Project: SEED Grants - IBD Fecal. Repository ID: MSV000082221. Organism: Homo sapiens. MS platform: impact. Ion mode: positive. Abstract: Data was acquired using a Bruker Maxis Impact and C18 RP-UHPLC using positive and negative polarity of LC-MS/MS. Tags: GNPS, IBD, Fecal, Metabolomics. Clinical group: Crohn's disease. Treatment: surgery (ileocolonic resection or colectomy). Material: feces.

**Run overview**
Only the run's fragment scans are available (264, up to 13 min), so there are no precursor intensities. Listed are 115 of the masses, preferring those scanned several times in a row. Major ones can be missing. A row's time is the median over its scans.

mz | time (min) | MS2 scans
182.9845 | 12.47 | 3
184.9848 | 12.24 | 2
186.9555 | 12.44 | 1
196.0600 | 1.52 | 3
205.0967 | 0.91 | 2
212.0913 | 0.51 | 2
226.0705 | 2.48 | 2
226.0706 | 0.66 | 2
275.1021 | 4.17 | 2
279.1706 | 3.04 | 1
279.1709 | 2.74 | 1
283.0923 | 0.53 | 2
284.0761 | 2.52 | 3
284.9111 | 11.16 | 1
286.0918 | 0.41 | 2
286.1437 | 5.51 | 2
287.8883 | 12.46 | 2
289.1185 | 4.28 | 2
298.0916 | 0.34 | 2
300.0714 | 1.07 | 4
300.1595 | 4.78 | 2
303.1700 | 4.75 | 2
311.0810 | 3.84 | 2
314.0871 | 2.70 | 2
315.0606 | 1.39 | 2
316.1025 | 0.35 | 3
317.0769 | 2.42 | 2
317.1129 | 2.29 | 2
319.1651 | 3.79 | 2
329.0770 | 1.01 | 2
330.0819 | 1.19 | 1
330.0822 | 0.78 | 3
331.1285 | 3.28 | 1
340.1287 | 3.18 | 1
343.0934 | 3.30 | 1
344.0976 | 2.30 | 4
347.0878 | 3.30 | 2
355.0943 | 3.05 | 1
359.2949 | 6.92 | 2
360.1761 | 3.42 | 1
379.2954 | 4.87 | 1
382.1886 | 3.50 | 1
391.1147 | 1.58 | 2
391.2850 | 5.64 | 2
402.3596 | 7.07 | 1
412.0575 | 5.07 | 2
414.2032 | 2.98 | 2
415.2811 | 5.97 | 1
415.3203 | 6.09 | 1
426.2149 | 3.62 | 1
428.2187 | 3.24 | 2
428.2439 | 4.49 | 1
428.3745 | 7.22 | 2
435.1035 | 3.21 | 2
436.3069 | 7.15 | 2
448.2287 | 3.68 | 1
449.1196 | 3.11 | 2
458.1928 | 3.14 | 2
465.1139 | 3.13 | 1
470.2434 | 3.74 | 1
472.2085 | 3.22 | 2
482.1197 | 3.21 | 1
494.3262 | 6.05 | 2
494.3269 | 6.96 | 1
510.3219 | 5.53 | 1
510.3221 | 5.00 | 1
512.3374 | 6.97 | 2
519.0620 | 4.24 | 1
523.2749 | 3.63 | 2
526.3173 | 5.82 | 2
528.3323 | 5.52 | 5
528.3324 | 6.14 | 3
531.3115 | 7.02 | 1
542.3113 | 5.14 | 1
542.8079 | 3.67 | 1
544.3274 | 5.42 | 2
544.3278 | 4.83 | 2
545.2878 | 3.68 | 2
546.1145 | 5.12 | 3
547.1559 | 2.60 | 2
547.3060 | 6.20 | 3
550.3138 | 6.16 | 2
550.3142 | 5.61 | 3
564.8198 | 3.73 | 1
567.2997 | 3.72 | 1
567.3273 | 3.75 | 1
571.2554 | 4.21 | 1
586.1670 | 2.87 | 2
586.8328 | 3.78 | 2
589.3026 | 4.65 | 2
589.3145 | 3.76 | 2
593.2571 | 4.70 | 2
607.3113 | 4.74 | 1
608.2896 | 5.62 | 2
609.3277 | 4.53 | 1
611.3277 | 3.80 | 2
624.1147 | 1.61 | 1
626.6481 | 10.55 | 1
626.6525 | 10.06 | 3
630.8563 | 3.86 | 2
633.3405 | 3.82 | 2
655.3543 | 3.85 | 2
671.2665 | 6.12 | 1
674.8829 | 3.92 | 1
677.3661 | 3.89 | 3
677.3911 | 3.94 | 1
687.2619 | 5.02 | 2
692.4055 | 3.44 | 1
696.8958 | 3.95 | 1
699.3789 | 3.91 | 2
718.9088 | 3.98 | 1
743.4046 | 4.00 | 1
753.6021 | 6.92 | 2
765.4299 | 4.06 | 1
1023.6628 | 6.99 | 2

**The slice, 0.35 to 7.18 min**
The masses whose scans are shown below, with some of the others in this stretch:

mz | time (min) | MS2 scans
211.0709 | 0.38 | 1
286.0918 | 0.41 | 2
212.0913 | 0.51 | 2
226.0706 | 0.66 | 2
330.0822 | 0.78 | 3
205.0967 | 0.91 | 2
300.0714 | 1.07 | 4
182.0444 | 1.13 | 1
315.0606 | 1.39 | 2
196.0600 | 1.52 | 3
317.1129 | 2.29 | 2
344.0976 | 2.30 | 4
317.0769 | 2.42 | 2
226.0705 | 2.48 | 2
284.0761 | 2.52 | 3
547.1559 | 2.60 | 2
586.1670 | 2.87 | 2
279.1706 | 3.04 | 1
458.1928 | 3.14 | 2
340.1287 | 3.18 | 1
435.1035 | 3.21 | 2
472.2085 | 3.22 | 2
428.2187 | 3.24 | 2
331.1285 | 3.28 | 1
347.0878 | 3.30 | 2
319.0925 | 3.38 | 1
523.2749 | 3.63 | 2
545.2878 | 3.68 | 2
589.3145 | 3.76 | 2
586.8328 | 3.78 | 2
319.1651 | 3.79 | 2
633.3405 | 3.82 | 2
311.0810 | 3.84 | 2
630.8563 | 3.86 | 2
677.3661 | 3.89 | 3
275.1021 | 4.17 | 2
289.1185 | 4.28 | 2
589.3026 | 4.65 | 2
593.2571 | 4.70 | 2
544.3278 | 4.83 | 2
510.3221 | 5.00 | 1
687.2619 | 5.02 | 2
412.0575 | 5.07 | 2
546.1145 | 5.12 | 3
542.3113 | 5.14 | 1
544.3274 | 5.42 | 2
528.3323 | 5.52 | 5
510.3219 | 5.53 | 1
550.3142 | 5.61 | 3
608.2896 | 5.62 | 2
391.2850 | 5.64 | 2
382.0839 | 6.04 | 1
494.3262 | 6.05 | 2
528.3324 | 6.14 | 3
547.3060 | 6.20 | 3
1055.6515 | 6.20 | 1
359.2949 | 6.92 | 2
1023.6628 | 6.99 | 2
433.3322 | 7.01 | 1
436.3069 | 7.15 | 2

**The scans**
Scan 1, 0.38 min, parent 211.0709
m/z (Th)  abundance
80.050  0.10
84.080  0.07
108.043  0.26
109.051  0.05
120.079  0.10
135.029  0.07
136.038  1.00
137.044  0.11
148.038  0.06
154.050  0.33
C9H11N2O4+; most likely C9H10N2O4 as [M+H]+. No structure assigned.

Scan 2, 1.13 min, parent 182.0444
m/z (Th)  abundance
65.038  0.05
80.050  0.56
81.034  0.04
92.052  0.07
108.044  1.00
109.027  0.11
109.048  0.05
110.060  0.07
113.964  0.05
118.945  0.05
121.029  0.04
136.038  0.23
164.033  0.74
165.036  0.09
Assigned product ions: 164.033 C8H6NO3+, 108.044 C6H6NO+, 80.050 C5H6N+. The ion is C8H8NO4+.

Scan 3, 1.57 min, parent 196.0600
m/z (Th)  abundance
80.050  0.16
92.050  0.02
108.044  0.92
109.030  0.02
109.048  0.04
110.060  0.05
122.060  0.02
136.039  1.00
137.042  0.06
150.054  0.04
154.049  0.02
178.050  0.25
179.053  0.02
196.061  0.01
Peaks explained: 136.039 C7H6NO2+, 108.044 C6H6NO+. The ion is C9H10NO4+. Likely class: Benzene and substituted derivatives.

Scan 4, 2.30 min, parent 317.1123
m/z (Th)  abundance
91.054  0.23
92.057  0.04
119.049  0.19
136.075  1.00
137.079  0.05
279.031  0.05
C16H17N2O5+; most likely C16H16N2O5 as [M+H]+. No structure assigned. Likely class: Carboxylic acids and derivatives.
Ranked candidates for C16H16N2O5 [M+H]+: NC(Cc1ccc(O)cc1)C(=O)Nc1ccc(O)c(C(=O)O)c1 (in silico) (0.20); other (0.80)

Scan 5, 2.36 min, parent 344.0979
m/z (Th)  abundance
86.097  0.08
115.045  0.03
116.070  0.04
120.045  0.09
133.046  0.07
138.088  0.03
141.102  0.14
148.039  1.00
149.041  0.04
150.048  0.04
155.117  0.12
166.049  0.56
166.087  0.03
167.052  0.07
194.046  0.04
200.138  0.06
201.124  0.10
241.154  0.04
Assigned ions: 166.049 C8H8NO3+, 148.039 C8H6NO2+, 120.045 C7H6NO+, 86.097 C5H12N+. C14H18NO9+; most likely C14H17NO9 as [M+H]+. No structure assigned.

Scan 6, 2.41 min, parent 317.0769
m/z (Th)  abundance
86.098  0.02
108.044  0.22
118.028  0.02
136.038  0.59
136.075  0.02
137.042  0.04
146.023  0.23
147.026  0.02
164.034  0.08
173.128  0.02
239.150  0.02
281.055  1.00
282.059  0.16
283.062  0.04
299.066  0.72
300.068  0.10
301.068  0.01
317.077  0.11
Fragment formulas: 299.066 C15H11N2O5+, 281.055 C15H9N2O4+, 164.034 C8H6NO3+, 136.038 C7H6NO2+, 108.044 C6H6NO+. C15H13N2O6+; most likely C15H12N2O6 as [M+H]+. No structure assigned. Likely class: Benzene and substituted derivatives.

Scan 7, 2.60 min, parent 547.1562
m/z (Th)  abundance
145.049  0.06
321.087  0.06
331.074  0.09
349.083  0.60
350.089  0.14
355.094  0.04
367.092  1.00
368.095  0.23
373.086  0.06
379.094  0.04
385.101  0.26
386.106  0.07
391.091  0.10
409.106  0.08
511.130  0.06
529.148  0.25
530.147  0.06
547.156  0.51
Neutral losses: C6H10O5 to 385.101, C6H12O6 to 367.092.

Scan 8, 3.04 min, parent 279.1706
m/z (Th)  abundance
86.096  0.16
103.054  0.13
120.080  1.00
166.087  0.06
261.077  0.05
C15H23N2O3+; most likely C15H22N2O3 as [M+H]+. No structure assigned. Likely class: Carboxylic acids and derivatives.
Ranked candidates for C15H22N2O3 [M+H]+: H-Phe-Leu-OH, CC(C)CC(NC(=O)C(N)Cc1ccccc1)C(=O)O (0.13); H-Ile-Phe, CCC(C)C(N)C(=O)NC(Cc1ccccc1)C(=O)O (0.04); Phenylalanylisoleucine, CCC(C)C(NC(=O)C(N)Cc1ccccc1)C(=O)O (0.04); other (0.79)

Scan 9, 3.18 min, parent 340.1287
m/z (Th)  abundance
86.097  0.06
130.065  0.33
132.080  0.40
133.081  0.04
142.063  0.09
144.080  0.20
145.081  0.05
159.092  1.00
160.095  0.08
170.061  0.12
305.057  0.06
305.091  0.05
Peaks explained: 159.092 C10H11N2+, 132.080 C9H10N+, 130.065 C9H8N+. C18H18N3O4+; most likely C18H17N3O4 as [M+H]+. No structure assigned. Likely class: Carboxylic acids and derivatives.
Ranked candidates for C18H17N3O4 [M+H]+: NC(Cc1c[nH]c2ccccc12)C(=O)Nc1ccc(O)c(C(=O)O)c1 (in silico) (0.22); other (0.78)

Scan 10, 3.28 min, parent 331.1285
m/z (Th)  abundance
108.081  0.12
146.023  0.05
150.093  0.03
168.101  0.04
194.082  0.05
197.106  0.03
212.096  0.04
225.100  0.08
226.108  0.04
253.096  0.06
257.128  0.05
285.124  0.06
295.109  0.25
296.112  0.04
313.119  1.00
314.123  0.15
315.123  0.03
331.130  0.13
Assigned product ions: 313.119 C17H17N2O4+, 295.109 C17H15N2O3+. C17H19N2O5+; most likely C17H18N2O5 as [M+H]+. No structure assigned.

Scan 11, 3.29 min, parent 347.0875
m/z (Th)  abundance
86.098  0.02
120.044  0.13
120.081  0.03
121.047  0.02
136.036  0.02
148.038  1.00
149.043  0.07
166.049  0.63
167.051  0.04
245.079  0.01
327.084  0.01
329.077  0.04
Peaks explained: 166.049 C8H8NO3+, 148.038 C8H6NO2+, 120.044 C7H6NO+. C16H15N2O7+; most likely C16H14N2O7 as [M+H]+. No structure assigned.

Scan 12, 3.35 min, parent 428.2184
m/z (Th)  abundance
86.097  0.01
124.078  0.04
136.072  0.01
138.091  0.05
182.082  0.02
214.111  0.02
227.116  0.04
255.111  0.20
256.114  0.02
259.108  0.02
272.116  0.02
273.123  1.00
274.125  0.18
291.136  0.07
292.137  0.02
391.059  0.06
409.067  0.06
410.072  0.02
The ion is C23H30N3O5+.

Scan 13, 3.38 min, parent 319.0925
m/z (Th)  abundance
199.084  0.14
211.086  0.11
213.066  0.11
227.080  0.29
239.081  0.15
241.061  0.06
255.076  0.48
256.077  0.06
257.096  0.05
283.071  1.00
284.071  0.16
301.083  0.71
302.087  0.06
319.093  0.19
Assigned ions: 301.083 C15H13N2O5+, 283.071 C15H11N2O4+, 255.076 C14H11N2O3+, 227.080 C13H11N2O2+. C15H15N2O6+; most likely C15H14N2O6 as [M+H]+. No structure assigned.

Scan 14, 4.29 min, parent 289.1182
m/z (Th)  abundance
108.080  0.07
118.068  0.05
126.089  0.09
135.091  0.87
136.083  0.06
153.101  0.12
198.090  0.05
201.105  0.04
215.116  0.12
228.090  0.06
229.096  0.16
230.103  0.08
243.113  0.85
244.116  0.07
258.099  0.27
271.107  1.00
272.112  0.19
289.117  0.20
C15H17N2O4+; most likely C15H16N2O4 as [M+H]+. No structure assigned. Likely class: Organooxygen compounds.

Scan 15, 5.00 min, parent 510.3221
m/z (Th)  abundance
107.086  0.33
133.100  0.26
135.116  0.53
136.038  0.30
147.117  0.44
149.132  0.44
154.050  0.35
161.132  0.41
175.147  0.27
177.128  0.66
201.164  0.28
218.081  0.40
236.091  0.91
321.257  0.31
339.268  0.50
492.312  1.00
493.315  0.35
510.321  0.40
Fragment formulas: 492.312 C31H42NO4+, 236.091 C12H14NO4+, 177.128 C12H17O+. Tentative composition C31H44NO5+.

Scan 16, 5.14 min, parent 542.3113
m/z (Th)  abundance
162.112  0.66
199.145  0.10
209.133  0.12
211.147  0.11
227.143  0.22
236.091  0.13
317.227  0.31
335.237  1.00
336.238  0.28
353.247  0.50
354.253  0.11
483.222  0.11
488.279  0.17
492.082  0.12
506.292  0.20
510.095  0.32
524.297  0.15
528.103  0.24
Tentative formulas, best first: C31H44NO7+, score 0.82; C26H49NNaO7S+, score 0.10. Neutral losses: H2O to 524.297, 3 H2O to 488.279. Low-mass fragments fit 162.112 C7H16NO3+.

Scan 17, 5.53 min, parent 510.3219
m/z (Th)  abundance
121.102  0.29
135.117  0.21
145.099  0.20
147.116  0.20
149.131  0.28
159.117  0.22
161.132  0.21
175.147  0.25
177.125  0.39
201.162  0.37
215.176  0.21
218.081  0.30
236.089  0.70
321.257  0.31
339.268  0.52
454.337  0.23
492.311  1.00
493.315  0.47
Tentative composition C31H44NO5+.
Ranked candidates for C31H45NO6 [M+H-H2O]+: CC(CCC(=O)Nc1ccc(O)c(C(=O)O)c1)C1CCC2C3CCC4CC(O)CCC4(C)C3CC(O)C12C (in silico) (0.20); other (0.80)

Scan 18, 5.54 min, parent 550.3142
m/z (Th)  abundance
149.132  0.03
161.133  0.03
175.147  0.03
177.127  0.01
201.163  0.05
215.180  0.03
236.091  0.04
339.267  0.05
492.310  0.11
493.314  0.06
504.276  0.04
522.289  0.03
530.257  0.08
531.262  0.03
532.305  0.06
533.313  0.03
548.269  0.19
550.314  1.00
Fragment formulas: 532.305 C31H43NNaO5+, 492.310 C31H42NO4+. Tentative composition C31H45NNaO6+.
Ranked candidates for C31H45NO6 [M+Na]+: CC(CCC(=O)Nc1ccc(O)c(C(=O)O)c1)C1CCC2C3C(O)CC4CC(O)CCC4(C)C3CCC12C (0.11); other (0.89)

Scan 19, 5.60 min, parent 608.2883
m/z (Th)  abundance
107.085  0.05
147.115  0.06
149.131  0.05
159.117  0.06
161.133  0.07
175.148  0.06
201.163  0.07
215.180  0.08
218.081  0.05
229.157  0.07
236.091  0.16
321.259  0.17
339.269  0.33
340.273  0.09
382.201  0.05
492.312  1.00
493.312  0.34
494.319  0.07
C31H46NO9S+; most likely C31H45NO9S as [M+H]+. No structure assigned.
Ranked candidates for C31H45NO9S [M+H]+: CC(CCC(=O)Nc1ccc(O)c(C(=O)O)c1)C1CCC2C3CCC4CC(OS(=O)(=O)O)CCC4(C)C3CC(O)C12C (in silico) (0.21); other (0.79)

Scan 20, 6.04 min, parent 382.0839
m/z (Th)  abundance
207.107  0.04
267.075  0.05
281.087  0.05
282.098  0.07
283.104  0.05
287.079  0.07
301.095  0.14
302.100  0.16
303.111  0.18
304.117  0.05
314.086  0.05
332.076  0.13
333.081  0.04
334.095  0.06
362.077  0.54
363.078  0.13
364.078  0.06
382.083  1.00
Assigned product ions: 362.077 C17H14F2N3O2S+, 303.111 C17H14F3N2+, 301.095 C17H12F3N2+, 287.079 C16H10F3N2+, 281.087 C17H11F2N2+. [M+H]+ of celecoxib (C17H14F3N3O2S); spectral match. Cc1ccc(-c2cc(C(F)(F)F)nn2-c2ccc(S(N)(=O)=O)cc2)cc1. Belongs to Organoheterocyclic compounds / Azoles.

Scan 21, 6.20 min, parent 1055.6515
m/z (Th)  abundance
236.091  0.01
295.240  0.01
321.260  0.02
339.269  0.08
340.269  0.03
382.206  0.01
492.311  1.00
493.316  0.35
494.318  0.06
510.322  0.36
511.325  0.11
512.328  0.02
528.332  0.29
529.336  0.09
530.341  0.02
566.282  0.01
The ion is C62H91N2O12+.

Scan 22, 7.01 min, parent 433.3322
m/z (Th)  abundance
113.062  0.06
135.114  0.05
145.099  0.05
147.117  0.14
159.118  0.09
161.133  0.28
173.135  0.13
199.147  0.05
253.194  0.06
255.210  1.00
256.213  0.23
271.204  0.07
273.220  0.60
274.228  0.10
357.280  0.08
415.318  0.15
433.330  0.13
The ion is C27H45O4+.

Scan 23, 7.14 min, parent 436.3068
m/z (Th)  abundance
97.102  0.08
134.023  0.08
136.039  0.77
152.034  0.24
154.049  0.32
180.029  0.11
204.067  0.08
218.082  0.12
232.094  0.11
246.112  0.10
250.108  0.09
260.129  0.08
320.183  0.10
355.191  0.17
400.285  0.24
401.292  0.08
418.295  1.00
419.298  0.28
Fragments: 418.295 C25H40NO4+, 136.039 C7H6NO2+. The ion is C25H42NO5+. Likely class: Benzene and substituted derivatives.

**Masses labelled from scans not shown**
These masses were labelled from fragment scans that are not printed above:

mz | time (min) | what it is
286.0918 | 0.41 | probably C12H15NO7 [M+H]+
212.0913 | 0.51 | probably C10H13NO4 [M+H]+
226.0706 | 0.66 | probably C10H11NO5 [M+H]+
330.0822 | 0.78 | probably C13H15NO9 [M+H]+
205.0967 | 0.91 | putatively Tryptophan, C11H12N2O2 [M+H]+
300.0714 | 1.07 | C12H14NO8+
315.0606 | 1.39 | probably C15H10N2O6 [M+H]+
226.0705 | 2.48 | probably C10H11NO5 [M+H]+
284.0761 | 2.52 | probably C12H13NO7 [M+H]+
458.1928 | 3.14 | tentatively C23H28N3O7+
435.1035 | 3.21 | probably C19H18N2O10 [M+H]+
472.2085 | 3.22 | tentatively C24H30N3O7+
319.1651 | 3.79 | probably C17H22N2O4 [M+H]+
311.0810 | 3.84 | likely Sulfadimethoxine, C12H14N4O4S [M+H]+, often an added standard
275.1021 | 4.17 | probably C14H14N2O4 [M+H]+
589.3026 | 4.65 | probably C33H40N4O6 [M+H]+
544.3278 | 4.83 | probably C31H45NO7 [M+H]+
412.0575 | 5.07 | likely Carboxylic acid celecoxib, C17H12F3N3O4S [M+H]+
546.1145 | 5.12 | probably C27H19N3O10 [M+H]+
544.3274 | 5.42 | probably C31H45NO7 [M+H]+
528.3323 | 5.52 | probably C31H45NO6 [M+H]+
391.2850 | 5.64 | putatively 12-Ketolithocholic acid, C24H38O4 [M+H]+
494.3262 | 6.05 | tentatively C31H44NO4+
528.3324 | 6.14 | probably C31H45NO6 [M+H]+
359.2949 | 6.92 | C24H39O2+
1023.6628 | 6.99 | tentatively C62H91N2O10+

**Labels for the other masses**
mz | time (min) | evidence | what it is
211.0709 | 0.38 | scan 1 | probably C9H10N2O4 [M+H]+
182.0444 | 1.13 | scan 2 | C8H8NO4+
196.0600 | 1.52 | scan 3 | C9H10NO4+
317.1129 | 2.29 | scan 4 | probably C16H16N2O5 [M+H]+
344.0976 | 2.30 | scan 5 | probably C14H17NO9 [M+H]+
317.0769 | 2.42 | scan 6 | probably C15H12N2O6 [M+H]+
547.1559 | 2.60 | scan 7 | no label
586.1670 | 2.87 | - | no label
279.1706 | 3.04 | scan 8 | probably C15H22N2O3 [M+H]+
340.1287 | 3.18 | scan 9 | probably C18H17N3O4 [M+H]+
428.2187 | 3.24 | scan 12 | C23H30N3O5+
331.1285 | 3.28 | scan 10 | probably C17H18N2O5 [M+H]+
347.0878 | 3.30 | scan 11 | probably C16H14N2O7 [M+H]+
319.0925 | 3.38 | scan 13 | probably C15H14N2O6 [M+H]+
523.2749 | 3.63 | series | likely a PEG-type polymer or detergent, in a series 44.026 Da apart in neutral mass
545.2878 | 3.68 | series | likely a PEG-type polymer or detergent, in a series 44.026 Da apart in neutral mass
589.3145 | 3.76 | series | likely a PEG-type polymer or detergent, in a series 44.026 Da apart in neutral mass
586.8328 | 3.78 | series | likely a PEG-type polymer or detergent, in a series 44.026 Da apart in neutral mass
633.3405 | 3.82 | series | likely a PEG-type polymer or detergent, in a series 44.026 Da apart in neutral mass
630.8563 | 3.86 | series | likely a PEG-type polymer or detergent, in a series 44.026 Da apart in neutral mass
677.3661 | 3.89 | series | likely a PEG-type polymer or detergent, in a series 44.026 Da apart in neutral mass
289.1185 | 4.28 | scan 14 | probably C15H16N2O4 [M+H]+
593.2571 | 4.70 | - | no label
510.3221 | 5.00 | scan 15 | tentatively C31H44NO5+
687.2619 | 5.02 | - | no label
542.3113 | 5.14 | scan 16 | no label
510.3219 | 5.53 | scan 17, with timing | probably [M+H-H2O]+ of the molecule that gives 528.3323 (C31H45NO6)
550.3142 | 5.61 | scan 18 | tentatively C31H45NNaO6+
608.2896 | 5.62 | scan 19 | probably C31H45NO9S [M+H]+
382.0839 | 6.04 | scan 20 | putatively celecoxib, C17H14F3N3O2S [M+H]+
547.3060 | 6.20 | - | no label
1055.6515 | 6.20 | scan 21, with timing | probably [2M+H]+ of the molecule that gives 528.3324 (C31H45NO6)
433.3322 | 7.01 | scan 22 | C27H45O4+
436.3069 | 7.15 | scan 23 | C25H42NO5+

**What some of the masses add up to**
- At 5.52 min, 2 masses probably come from one molecule, C31H45NO6: 528.3323 [M+H]+ and 510.3219 [M+H-H2O]+.
- At 6.14 min, 2 masses probably come from one molecule, C31H45NO6: 528.3324 [M+H]+ and 1055.6515 [2M+H]+.